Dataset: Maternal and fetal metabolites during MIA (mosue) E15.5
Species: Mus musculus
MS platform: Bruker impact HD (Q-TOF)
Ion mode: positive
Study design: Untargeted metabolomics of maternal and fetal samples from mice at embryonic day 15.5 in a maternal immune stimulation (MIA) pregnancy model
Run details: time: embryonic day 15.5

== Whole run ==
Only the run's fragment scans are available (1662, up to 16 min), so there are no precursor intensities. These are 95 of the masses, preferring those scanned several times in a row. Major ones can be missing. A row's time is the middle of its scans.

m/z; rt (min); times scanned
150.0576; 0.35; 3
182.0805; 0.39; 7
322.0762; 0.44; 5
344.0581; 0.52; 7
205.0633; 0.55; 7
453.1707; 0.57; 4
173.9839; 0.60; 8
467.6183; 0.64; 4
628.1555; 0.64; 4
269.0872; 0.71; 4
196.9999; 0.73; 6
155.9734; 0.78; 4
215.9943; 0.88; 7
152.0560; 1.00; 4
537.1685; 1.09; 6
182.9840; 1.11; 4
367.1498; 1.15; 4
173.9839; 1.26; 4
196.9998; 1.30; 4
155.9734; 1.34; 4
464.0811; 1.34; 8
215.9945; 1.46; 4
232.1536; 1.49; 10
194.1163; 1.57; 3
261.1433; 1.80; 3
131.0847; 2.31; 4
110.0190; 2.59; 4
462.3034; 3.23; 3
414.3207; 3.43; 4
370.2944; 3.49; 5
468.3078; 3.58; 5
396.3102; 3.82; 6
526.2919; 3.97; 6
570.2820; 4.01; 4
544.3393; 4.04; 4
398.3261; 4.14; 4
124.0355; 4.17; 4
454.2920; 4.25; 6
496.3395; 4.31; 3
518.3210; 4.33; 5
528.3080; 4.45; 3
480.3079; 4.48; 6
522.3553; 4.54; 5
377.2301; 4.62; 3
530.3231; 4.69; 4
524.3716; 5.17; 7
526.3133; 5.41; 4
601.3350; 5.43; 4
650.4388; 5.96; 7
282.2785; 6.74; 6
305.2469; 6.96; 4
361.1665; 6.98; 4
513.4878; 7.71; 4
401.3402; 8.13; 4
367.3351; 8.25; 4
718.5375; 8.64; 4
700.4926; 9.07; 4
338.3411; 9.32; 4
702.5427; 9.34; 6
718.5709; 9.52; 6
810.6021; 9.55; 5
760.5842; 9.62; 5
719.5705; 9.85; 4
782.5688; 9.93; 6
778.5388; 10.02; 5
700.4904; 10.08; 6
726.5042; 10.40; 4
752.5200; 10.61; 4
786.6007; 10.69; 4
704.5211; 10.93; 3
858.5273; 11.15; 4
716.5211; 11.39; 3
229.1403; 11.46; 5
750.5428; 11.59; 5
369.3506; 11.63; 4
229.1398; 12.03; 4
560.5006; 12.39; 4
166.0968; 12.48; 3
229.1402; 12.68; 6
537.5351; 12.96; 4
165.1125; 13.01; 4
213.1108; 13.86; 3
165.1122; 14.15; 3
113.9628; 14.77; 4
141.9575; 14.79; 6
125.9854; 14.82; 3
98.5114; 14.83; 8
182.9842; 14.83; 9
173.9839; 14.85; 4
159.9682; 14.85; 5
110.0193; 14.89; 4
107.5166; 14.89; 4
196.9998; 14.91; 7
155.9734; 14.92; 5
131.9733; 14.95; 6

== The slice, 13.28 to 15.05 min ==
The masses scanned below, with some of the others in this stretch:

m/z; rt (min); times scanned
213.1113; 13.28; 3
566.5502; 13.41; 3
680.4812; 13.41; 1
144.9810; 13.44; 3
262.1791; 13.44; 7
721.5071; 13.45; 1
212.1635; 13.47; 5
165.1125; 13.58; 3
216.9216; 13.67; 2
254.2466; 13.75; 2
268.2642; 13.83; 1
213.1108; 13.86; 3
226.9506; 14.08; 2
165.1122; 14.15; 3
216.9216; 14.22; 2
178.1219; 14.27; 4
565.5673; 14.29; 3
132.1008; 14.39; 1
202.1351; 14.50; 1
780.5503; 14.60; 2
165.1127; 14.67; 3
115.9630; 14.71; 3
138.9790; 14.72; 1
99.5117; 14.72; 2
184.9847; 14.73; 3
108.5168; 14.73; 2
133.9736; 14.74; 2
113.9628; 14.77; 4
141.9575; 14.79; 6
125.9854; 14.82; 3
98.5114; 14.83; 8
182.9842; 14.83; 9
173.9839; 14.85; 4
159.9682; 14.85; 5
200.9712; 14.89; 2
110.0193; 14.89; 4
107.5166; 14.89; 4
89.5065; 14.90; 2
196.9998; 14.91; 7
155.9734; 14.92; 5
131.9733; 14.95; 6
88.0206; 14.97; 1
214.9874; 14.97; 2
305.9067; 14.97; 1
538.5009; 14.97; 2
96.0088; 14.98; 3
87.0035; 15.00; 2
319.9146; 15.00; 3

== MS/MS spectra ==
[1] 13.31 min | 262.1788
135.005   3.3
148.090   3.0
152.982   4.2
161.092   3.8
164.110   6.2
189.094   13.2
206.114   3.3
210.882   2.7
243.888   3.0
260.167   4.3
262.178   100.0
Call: Best ion formula, uncertain: C16H24NO2+. A better scan would help confirm this.

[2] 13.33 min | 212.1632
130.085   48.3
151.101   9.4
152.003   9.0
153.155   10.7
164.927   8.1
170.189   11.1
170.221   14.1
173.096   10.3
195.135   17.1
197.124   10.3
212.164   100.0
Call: Ion formula C12H22NO2+; adduct and structure open. A better scan would help confirm this.

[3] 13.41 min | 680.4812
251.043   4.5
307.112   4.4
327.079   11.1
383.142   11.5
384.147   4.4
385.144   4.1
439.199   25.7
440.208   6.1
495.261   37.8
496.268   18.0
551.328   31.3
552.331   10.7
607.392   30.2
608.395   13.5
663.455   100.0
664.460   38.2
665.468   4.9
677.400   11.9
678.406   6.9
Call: Ion formula C42H67NO4P+; adduct and structure open.

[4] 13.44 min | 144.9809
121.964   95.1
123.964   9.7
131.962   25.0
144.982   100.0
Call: Reads as inorganic or metal-containing ion. Estimated probability 0.80.

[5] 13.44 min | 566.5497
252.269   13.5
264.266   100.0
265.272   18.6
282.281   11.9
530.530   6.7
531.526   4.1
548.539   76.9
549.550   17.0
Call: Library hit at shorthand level: Cer 18:1;O2/18:0 | C36H71NO3 | [M+H]+. (ceramide).
Peak assignments:
252.269 = C17H34N+
264.266 = C18H34N+
548.539 = C36H70NO2+ (loss of H2O)

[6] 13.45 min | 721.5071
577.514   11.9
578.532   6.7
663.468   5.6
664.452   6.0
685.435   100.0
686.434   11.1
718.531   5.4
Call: Best ion formula, uncertain: C44H70N2O4P+. Another ion of the same compound would help confirm this. Much of the strong signal is not assigned to this ion.

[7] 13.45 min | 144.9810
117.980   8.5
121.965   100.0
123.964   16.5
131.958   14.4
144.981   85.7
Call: Reads as inorganic or metal-containing ion. Estimated probability 0.80.

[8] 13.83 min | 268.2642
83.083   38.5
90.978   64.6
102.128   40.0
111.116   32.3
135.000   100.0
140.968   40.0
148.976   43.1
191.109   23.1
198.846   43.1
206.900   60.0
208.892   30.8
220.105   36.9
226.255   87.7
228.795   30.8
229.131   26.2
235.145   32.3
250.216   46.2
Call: Low-mass fragments fit 111.116 C8H15+, 102.128 C6H16N+.

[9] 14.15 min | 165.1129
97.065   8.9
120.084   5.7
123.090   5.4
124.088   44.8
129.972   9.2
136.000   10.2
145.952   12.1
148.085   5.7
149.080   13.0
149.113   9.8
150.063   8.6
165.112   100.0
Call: Best ion formula, uncertain: C8H13N4+. A better scan would help confirm this.

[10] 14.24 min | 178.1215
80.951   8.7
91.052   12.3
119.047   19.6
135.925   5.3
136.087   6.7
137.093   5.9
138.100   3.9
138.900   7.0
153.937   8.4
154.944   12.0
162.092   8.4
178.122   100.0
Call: Best ion formula, uncertain: C11H16NO+. A better scan would help confirm this.

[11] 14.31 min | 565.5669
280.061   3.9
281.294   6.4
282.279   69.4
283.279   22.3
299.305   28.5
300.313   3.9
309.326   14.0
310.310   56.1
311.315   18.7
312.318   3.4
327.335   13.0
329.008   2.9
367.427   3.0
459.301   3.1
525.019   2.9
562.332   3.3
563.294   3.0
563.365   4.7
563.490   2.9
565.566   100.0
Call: Tentatively N-[2-(hexadecanoylamino)ethyl]octadecanamide, CCCCCCCCCCCCCCCCCC(=O)NCCNC(=O)CCCCCCCCCCCCCCC or a related isomer (C36H72N2O2, [M+H]+). Estimated probability 0.52.
Peak assignments:
281.294 = C18H37N2+
282.279 = C18H36NO+
299.305 = C18H39N2O+
309.326 = C20H41N2+
310.310 = C20H40NO+
327.335 = C20H43N2O+
367.427 = C26H55+
565.566 = C36H73N2O2+ (precursor)
Ranked candidates for C36H72N2O2 [M+H]+:
N-[2-(hexadecanoylamino)ethyl]octadecanamide, CCCCCCCCCCCCCCCCCC(=O)NCCNC(=O)CCCCCCCCCCCCCCC 0.41
not listed 0.59

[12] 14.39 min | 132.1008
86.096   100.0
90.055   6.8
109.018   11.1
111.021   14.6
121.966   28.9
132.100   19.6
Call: Neutral losses: CH2O2 to 86.096. Low-mass fragments fit 90.055 C3H8NO2+, 86.096 C5H12N+. Often a marker: 86.096 (leucine or isoleucine immonium); isomers are possible.

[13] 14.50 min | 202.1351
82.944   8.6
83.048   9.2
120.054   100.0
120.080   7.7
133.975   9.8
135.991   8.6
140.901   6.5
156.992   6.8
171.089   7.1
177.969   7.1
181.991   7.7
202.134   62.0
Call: Unknown.

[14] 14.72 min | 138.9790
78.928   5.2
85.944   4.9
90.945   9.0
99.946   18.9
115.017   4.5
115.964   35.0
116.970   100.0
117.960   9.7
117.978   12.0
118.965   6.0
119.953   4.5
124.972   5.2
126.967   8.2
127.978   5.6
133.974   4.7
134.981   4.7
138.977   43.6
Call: Reads as inorganic or metal-containing ion. Estimated probability 0.80.

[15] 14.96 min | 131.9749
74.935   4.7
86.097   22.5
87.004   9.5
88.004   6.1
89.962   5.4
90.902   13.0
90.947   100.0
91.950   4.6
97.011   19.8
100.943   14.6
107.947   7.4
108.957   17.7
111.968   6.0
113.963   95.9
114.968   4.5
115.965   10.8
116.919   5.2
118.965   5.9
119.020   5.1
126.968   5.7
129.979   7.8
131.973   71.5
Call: Reads as inorganic or metal-containing ion. Estimated probability 0.80.

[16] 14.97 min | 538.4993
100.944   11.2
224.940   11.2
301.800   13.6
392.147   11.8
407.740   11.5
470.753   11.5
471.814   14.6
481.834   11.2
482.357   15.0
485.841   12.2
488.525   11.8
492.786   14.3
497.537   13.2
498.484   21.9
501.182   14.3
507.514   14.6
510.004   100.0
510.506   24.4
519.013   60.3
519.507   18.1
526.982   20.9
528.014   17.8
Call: Reads as inorganic or metal-containing ion. Estimated probability 0.65.

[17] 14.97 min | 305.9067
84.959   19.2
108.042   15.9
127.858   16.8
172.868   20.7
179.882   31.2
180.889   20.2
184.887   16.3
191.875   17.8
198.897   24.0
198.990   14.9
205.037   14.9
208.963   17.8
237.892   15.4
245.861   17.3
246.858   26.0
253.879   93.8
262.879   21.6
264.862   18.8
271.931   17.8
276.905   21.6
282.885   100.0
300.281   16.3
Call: Reads as inorganic or metal-containing ion. Estimated probability 0.65.

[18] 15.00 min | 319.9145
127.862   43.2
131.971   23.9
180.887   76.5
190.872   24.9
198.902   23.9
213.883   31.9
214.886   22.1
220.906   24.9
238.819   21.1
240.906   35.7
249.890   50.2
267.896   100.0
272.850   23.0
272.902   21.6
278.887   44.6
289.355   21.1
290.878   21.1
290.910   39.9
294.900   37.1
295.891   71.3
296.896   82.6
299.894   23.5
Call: Reads as inorganic or metal-containing ion. Estimated probability 0.65.

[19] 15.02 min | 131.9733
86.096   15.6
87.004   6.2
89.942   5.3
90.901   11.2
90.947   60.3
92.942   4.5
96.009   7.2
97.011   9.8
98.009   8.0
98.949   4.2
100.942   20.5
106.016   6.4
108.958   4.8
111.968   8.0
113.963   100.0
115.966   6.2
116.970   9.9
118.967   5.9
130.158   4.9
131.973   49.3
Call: Reads as inorganic or metal-containing ion. Estimated probability 0.80.

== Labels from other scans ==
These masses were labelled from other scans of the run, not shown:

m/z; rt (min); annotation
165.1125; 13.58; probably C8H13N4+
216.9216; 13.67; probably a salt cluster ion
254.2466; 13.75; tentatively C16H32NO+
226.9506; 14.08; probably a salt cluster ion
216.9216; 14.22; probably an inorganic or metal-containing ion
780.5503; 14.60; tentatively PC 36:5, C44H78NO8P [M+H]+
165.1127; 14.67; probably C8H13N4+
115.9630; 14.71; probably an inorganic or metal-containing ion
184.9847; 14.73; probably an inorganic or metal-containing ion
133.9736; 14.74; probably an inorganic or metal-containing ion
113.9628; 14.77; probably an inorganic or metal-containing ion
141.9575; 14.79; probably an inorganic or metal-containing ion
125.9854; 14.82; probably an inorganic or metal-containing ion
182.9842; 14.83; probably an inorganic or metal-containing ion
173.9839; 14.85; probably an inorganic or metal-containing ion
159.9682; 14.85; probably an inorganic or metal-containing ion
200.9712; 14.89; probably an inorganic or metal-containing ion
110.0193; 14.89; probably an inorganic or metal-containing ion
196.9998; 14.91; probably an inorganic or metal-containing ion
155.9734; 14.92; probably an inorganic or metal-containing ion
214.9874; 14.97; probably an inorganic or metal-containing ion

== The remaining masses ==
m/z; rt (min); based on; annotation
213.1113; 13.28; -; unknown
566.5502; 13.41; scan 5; putatively Cer 18:1;O2/18:0, C36H71NO3 [M+H]+
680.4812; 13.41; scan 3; probably C42H67NO4P+
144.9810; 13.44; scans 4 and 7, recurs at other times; probably an inorganic or metal-containing ion (perhaps background, or a peak's tail)
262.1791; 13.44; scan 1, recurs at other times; tentatively C16H24NO2+ (perhaps background, or a peak's tail)
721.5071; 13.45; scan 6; tentatively C44H70N2O4P+ (the spectrum may be mixed)
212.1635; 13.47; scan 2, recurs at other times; probably C12H22NO2+ (perhaps background, or a peak's tail)
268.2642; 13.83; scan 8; unknown
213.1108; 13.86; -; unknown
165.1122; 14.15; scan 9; tentatively C8H13N4+
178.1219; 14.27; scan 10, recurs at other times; tentatively C11H16NO+ (perhaps background, or a peak's tail)
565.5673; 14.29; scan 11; tentatively N-[2-(hexadecanoylamino)ethyl]octadecanamide or an isomer, C36H72N2O2 [M+H]+, usually a lab contaminant
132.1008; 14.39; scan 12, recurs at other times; unknown (perhaps background, or a peak's tail)
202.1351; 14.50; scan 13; unknown
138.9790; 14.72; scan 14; probably an inorganic or metal-containing ion
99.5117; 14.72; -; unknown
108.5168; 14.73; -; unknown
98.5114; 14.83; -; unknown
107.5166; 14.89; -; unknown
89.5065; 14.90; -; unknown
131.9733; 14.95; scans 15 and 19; probably an inorganic or metal-containing ion
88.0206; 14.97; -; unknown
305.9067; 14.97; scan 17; probably an inorganic or metal-containing ion
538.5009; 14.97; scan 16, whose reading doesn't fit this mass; unknown
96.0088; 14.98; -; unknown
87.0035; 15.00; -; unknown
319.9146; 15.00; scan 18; probably an inorganic or metal-containing ion